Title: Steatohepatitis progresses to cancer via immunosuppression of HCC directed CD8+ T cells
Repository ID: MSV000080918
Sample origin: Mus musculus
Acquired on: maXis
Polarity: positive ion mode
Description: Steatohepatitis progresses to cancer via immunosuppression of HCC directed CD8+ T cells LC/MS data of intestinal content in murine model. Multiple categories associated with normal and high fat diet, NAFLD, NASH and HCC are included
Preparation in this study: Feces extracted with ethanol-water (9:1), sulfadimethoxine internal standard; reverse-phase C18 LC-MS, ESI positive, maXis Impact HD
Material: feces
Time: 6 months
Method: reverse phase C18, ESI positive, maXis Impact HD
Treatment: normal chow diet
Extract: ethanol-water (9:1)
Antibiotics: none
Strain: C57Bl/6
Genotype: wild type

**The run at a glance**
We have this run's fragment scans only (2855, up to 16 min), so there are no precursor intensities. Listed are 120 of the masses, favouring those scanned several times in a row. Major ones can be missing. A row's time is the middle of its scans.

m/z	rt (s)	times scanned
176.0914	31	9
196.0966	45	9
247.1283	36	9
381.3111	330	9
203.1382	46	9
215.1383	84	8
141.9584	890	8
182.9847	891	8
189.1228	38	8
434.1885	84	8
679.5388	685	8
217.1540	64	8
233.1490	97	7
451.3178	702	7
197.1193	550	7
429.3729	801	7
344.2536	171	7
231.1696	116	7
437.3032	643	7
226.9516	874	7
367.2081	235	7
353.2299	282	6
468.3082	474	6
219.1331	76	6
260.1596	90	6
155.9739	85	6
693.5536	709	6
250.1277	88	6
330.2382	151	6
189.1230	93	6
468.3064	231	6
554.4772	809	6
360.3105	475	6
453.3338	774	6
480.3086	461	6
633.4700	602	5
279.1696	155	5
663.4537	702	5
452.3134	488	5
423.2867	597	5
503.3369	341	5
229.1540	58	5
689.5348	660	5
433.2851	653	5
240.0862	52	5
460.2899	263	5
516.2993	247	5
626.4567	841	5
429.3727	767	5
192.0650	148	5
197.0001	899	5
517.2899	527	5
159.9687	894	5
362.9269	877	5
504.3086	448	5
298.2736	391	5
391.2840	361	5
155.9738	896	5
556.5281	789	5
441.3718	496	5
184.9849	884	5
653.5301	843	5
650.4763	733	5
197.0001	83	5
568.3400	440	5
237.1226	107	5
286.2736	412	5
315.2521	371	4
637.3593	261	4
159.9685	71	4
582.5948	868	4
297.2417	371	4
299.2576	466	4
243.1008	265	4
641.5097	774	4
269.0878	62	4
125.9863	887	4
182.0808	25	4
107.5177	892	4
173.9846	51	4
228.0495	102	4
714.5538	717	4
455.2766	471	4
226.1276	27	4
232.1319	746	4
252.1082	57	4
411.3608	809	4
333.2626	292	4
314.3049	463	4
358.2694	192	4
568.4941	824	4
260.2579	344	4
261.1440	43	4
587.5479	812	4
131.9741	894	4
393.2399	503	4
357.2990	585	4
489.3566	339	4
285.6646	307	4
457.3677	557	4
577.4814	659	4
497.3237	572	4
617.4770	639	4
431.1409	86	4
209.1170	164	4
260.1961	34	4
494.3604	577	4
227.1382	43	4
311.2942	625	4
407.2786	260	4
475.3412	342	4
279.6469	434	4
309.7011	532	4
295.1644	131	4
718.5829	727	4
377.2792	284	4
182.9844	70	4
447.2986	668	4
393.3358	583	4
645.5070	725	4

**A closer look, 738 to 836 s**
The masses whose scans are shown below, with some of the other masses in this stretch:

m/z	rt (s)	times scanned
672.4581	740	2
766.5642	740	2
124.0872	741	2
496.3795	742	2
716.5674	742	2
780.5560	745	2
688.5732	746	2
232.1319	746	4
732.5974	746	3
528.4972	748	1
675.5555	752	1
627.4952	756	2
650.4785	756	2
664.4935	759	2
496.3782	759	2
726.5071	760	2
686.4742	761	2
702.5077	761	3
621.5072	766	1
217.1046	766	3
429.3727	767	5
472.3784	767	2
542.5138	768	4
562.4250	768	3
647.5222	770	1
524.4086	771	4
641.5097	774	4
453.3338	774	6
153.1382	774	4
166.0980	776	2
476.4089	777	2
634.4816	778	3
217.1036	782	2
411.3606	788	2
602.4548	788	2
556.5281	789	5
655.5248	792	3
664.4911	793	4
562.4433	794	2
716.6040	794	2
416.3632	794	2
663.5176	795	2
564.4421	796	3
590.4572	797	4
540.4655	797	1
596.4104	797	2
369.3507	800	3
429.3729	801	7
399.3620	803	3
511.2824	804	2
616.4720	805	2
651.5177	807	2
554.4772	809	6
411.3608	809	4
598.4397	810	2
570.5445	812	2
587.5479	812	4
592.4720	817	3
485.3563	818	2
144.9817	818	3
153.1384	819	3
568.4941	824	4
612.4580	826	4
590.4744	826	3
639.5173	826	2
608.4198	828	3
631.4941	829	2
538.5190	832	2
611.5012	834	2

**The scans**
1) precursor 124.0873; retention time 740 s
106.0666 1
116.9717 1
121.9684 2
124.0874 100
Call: Ion formula probably C6H10N3+. This scan alone may not settle the call.

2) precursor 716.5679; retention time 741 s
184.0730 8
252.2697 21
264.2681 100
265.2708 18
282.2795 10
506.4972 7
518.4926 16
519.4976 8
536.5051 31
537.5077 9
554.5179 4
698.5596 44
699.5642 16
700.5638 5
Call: Likely formula C40H77NO9 ([M+H]+, ion C40H78NO9+). Estimated probability 0.98. Class: Sphingolipids.
Assigned peaks:
  698.5596 = C40H76NO8+ (loss of H2O)
  536.5051 = C34H66NO3+ (loss of C6H12O6)
  518.4926 = C34H64NO2+ (loss of C6H14O7)
  282.2795 = C18H36NO+
  264.2681 = C18H34N+
  252.2697 = C17H34N+

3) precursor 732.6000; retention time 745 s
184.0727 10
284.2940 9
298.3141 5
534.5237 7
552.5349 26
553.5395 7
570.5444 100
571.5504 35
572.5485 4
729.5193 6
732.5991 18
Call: Likely formula C41H81NO9 ([M+H]+, ion C41H82NO9+). Estimated probability 0.95. Class: Sphingolipids.
Assigned peaks:
  732.5991 = precursor
  570.5444 = C35H72NO4+ (loss of C6H10O5)
  552.5349 = C35H70NO3+ (loss of C6H12O6)
  534.5237 = C35H68NO2+ (loss of C6H14O7)
  284.2940 = C18H38NO+

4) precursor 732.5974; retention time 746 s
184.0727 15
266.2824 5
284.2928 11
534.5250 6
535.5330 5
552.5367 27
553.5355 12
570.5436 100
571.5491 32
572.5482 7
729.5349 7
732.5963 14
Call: Likely formula C41H81NO9 ([M+H]+, ion C41H82NO9+). Estimated probability 0.96. Class: Sphingolipids.
Assigned peaks:
  732.5963 = precursor
  570.5436 = C35H72NO4+ (loss of C6H10O5)
  553.5355 = C39H69O+
  552.5367 = C35H70NO3+ (loss of C6H12O6)
  534.5250 = C35H68NO2+ (loss of C6H14O7)
  284.2928 = C18H38NO+
  266.2824 = C18H36N+

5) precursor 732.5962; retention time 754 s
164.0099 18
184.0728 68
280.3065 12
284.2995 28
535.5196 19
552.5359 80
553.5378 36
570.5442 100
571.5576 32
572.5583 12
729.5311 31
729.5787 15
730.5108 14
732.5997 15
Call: Precursor loses C6H10O5 to 570.5442, C6H12O6 to 552.5359.

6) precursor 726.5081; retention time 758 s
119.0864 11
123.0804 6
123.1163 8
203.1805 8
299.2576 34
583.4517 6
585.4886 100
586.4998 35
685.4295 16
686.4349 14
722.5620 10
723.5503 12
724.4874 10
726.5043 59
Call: Level 3: PE 35:4 | C40H72NO8P | [M+H]+.
Assigned peaks:
  726.5043 = precursor
  585.4886 = C38H65O4+ (loss of C2H8NO4P)
  299.2576 = C18H35O3+
  203.1805 = C15H23+
  123.1163 = C9H15+
  123.0804 = C8H11O+
  119.0864 = C9H11+

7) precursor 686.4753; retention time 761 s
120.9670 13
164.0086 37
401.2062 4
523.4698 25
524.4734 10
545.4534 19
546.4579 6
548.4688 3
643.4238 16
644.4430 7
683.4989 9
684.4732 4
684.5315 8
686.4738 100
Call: Likely formula C35H70NO8P ([M+Na]+, ion C35H70NNaO8P+). Estimated probability 0.95. Class: Glycerophospholipids.
Assigned peaks:
  686.4738 = precursor
  545.4534 = C33H62NaO4+ (loss of C2H8NO4P)
  401.2062 = C18H35NaO6P+
  164.0086 = C2H8NNaO4P+

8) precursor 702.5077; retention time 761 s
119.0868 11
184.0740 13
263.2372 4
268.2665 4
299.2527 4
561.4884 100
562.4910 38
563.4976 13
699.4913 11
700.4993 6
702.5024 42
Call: The ion is C38H73NO8P+. Estimated probability 1.00. Class: Glycerophospholipids.
Assigned peaks:
  561.4884 = C36H65O4+ (loss of C2H8NO4P)
  263.2372 = C18H31O+
  184.0740 = C5H15NO4P+

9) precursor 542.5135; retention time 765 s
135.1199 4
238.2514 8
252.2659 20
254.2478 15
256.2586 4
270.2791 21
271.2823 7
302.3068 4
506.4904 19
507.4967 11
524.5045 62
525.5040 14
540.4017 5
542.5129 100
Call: Likely formula C33H67NO4 ([M+H]+, ion C33H68NO4+). Estimated probability 0.94. Class: Sphingolipids.
Assigned peaks:
  542.5129 = precursor
  524.5045 = C33H66NO3+ (loss of H2O)
  506.4904 = C33H64NO2+ (loss of 2 H2O)
  302.3068 = C18H40NO2+
  270.2791 = C17H36NO+
  254.2478 = C16H32NO+
  238.2514 = C16H32N+

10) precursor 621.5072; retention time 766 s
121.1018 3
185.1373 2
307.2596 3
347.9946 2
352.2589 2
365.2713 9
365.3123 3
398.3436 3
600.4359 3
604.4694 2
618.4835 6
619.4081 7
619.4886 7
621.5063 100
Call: Ion formula probably C38H69O6+. This scan alone may not settle the call.

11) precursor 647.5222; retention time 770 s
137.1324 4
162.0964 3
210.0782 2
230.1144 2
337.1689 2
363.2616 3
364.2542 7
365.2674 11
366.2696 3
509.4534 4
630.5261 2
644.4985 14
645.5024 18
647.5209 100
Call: Ion formula probably C40H71O6+.

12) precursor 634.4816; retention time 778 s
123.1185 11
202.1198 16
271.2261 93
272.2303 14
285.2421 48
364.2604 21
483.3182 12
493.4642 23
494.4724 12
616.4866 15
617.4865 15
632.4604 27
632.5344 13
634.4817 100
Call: Ion formula probably C34H69NO7P+. Estimated probability 0.72. Class: Glycerophospholipids. This scan alone may not settle the call.
Assigned peaks:
  634.4817 = precursor
  493.4642 = C32H61O3+ (loss of C2H8NO4P)
  364.2604 = C18H39NO4P+
  285.2421 = C17H33O3+
  271.2261 = C16H31O3+

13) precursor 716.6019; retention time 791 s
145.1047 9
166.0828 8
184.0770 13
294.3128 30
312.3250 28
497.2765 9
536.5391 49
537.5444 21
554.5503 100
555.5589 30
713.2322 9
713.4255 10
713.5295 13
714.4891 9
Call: Probably HexCer 35:0;O2, C41H81NO8, as [M+H]+. Estimated probability 0.75.
Assigned peaks:
  554.5503 = C35H72NO3+ (loss of C6H10O5)
  536.5391 = C35H70NO2+ (loss of C6H12O6)
  312.3250 = C20H42NO+

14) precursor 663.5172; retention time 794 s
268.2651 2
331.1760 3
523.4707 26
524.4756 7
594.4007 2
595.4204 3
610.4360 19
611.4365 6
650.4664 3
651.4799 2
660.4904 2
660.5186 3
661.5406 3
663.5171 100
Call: Ion formula probably C40H71O7+.

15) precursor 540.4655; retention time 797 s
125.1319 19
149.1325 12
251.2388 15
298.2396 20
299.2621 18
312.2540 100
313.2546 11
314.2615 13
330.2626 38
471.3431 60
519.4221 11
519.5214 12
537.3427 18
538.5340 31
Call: Low-mass fragments fit 149.1325 C11H17+, 125.1319 C9H17+.

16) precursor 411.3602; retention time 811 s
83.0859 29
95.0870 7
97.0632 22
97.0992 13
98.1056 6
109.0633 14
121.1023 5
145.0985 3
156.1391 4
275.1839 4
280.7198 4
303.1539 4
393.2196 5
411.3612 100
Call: Ion formula probably C29H47O+.

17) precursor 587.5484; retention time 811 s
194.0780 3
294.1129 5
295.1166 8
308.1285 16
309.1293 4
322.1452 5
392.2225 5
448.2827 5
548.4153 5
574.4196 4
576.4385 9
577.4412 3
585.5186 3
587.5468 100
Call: The ion is C36H72N2NaO2+. Another ion of the same compound would help confirm this.

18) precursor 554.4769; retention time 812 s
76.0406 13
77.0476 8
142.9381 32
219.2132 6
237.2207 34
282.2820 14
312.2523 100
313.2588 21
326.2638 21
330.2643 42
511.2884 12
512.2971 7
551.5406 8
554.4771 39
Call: Ion formula probably C33H64NO5+. This scan alone may not settle the call. Estimated probability 0.81.
Assigned peaks:
  554.4771 = precursor
  330.2643 = C18H36NO4+
  312.2523 = C18H34NO3+
  237.2207 = C16H29O+
Candidates for C33H63NO5 [M+H]+, with the chance of each:
  Topostin B-553, CCCCCCCCCCCCCC(CC(=O)NCC(=O)O)OC(=O)CCCCCCCCCCCC(C)C (0.22)
  2-(9-decanoyloxyhenicosanoylamino)acetic acid, CCCCCCCCCCCCC(CCCCCCCC(=O)NCC(=O)O)OC(=O)CCCCCCCCC (0.04)
  2-(9-undecanoyloxyicosanoylamino)acetic acid, CCCCCCCCCCCC(CCCCCCCC(=O)NCC(=O)O)OC(=O)CCCCCCCCCC (0.03)
  2-(9-tetradecanoyloxyheptadecanoylamino)acetic acid, CCCCCCCCCCCCCC(=O)OC(CCCCCCCC)CCCCCCCC(=O)NCC(=O)O (0.03)
  CC(C)CCCCCCCCCCCC(=O)OC(CCCCCCCCCCC(C)C)CC(=O)NCC(=O)O (0.03)
  not listed (0.65)

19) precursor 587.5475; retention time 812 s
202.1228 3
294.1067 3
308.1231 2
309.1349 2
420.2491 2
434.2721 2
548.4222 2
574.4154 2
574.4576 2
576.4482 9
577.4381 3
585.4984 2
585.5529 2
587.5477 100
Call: The ion is C36H72N2NaO2+. Another ion of the same compound would help confirm this.

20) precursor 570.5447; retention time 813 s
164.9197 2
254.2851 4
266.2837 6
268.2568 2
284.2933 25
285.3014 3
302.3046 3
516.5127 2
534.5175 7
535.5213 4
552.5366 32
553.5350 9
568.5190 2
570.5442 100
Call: Tentatively the lipid Cer 35:0;O3 (C35H71NO4, [M+H]+). Estimated probability 0.50.
Assigned peaks:
  570.5442 = precursor
  552.5366 = C35H70NO3+ (loss of H2O)
  516.5127 = C35H66NO+ (loss of 3 H2O)
  302.3046 = C18H40NO2+
  284.2933 = C18H38NO+
  266.2837 = C18H36N+
  254.2851 = C17H36N+

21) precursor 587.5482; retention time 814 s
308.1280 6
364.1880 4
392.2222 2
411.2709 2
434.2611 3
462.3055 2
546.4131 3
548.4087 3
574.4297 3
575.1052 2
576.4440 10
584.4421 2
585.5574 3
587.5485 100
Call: Ion formula probably C36H72N2NaO2+. Another ion of the same compound would help confirm this.

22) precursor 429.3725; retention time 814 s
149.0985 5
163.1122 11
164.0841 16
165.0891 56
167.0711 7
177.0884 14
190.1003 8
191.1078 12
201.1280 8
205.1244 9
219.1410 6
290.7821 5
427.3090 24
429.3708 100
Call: The ion is C29H49O2+. This scan alone may not settle the call.

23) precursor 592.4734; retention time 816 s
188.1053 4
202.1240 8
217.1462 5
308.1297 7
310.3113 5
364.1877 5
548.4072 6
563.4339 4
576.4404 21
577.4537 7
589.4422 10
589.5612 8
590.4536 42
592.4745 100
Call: Formula candidates: C39H62NO3+ 0.11.

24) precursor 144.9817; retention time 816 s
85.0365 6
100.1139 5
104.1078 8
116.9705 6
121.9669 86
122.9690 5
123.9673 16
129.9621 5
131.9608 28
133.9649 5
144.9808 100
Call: Reads as inorganic or metal-containing ion. Estimated probability 0.80.

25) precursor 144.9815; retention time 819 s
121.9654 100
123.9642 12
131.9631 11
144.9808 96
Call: Reads as inorganic or metal-containing ion. Estimated probability 0.80.

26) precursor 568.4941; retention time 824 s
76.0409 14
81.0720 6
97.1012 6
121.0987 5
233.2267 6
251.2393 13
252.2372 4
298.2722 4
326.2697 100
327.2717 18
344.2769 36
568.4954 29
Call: Likely formula C34H65NO5 ([M+H]+, ion C34H66NO5+). This scan alone may not settle the call. Estimated probability 0.77.
Assigned peaks:
  568.4954 = precursor
  326.2697 = C19H36NO3+
  298.2722 = C18H36NO2+
  233.2267 = C17H29+
  97.1012 = C7H13+
Candidates for C34H65NO5 [M+H]+, with the chance of each:
  2-(7-nonadecanoyloxytridecanoylamino)acetic acid, CCCCCCCCCCCCCCCCCCC(=O)OC(CCCCCC)CCCCCC(=O)NCC(=O)O (0.12)
  CC(C)CCCCCCCCCCCC(=O)OC(CCCCCCCCCCCC(C)C)CC(=O)NCC(=O)O (0.10)
  NAGly 15:0/17:0, CCCCCCCCCCCCCCC(=O)OC(CCCCCCCC)CCCCCCCC(=O)NCC(=O)O (0.07)
  2-(8-hexadecanoyloxyhexadecanoylamino)acetic acid, CCCCCCCCCCCCCCCC(=O)OC(CCCCCCCC)CCCCCCC(=O)NCC(=O)O (0.06)
  2-(9-dodecanoyloxyicosanoylamino)acetic acid, CCCCCCCCCCCC(=O)OC(CCCCCCCCCCC)CCCCCCCC(=O)NCC(=O)O (0.06)
  not listed (0.59)

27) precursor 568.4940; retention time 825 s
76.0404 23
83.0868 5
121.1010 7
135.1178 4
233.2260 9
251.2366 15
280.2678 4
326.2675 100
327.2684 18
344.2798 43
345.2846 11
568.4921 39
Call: [M+H]+ of C34H65NO5; a weak lead is CC(C)CCCCCCCCCCCC(=O)OC(CCCCCCCCCCCC(C)C)CC(=O)NCC(=O)O or something close to it. Estimated probability 0.56. Class: Carboxylic acids and derivatives.
Assigned peaks:
  568.4921 = precursor
  344.2798 = C19H38NO4+
  326.2675 = C19H36NO3+
  251.2366 = C17H31O+
  233.2260 = C17H29+
  121.1010 = C9H13+

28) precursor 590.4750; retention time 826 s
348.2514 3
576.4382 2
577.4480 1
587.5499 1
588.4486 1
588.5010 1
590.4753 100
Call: Comes out with scan 27, and the two masses fit one molecule, C34H65NO5, as [M+H]+ there and [M+Na]+ here. The ion is then C34H65NNaO5+.

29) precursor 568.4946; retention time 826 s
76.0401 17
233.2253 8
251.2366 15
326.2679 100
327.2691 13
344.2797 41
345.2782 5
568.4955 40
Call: [M+H]+ of C34H65NO5; a weak lead is CC(C)CCCCCCCCCCCC(=O)OC(CCCCCCCCCCCC(C)C)CC(=O)NCC(=O)O or something close to it. Estimated probability 0.56. Class: Carboxylic acids and derivatives.
Assigned peaks:
  568.4955 = precursor
  344.2797 = C19H38NO4+
  326.2679 = C19H36NO3+
  251.2366 = C17H31O+
  233.2253 = C17H29+
  76.0401 = C2H6NO2+

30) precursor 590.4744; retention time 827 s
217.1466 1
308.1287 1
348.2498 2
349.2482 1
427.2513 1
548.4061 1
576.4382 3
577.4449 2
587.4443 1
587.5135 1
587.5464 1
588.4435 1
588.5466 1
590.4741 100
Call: Comes out with scan 27, and the two masses fit one molecule, C34H65NO5, as [M+H]+ there and [M+Na]+ here. The ion is then C34H65NNaO5+.

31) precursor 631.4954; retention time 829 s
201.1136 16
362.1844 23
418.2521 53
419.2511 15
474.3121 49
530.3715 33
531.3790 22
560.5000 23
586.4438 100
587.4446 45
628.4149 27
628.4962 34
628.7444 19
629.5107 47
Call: Unassigned.

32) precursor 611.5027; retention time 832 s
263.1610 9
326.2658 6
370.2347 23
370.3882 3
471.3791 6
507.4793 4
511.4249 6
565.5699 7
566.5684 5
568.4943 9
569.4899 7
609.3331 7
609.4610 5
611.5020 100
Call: Ion formula probably C40H67O4+. This scan alone may not settle the call.

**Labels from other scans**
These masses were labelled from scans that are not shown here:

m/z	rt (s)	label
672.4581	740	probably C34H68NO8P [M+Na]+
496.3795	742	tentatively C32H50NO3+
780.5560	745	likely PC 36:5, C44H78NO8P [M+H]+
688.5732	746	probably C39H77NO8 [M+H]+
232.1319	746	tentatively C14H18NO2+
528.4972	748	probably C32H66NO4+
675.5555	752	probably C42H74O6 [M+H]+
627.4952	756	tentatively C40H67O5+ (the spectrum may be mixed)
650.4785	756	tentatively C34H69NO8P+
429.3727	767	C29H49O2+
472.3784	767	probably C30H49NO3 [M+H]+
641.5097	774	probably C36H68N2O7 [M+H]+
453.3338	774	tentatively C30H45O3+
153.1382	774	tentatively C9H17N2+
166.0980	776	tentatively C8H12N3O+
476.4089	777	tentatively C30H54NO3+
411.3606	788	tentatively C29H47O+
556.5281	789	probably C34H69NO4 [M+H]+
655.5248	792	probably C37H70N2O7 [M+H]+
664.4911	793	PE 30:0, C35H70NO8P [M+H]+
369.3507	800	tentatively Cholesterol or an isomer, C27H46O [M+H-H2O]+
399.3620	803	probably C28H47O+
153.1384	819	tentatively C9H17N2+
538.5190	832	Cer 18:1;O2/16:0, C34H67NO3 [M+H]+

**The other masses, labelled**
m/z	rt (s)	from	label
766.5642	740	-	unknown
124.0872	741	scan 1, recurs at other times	tentatively C6H10N3+ (perhaps background, or a peak's tail)
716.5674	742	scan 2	probably C40H77NO9 [M+H]+
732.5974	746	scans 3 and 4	probably C41H81NO9 [M+H]+
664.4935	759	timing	probably [M+H]+ of the molecule that gives 686.4742 (C35H70NO8P)
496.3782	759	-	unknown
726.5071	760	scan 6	PE 35:4, C40H72NO8P [M+H]+
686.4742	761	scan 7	probably C35H70NO8P [M+Na]+
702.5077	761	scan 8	C38H73NO8P+
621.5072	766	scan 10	tentatively C38H69O6+
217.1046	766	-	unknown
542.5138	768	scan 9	probably C33H67NO4 [M+H]+
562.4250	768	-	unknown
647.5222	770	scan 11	tentatively C40H71O6+
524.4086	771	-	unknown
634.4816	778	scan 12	tentatively C34H69NO7P+
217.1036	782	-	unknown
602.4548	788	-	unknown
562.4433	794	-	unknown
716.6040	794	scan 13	likely HexCer 35:0;O2, C41H81NO8 [M+H]+
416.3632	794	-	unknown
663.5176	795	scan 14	tentatively C40H71O7+
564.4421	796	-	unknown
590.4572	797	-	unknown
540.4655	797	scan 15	unknown
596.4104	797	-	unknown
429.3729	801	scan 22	probably C29H49O2+
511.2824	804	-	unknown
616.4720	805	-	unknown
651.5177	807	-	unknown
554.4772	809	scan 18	tentatively C33H64NO5+
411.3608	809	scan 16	tentatively C29H47O+
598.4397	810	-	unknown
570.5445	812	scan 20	tentatively Cer 35:0;O3, C35H71NO4 [M+H]+
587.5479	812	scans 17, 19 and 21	probably C36H72N2NaO2+
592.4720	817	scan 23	unknown
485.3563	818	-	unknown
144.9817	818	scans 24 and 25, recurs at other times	probably an inorganic or metal-containing ion (perhaps background, or a peak's tail)
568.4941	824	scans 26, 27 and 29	tentatively CC(C)CCCCCCCCCCCC(=O)OC(CCCCCCCCCCCC(C)C)CC(=O)NCC(=O)O or an isomer, C34H65NO5 [M+H]+
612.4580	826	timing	probably [M+2Na-H]+ of the molecule that gives 568.4941 (C34H65NO5)
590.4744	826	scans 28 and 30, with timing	probably [M+Na]+ of the molecule that gives 568.4941 (C34H65NO5)
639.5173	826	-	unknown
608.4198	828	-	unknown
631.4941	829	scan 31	unknown
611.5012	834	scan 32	tentatively C40H67O4+

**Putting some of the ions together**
- At 761 s, 2 masses probably come from one molecule, C35H70NO8P: 686.4742 [M+Na]+ and 664.4935 [M+H]+.
- At 824 s, 3 masses probably come from one molecule, tentatively CC(C)CCCCCCCCCCCC(=O)OC(CCCCCCCCCCCC(C)C)CC(=O)NCC(=O)O or an isomer (C34H65NO5): 568.4941 [M+H]+, 590.4744 [M+Na]+ and 612.4580 [M+2Na-H]+.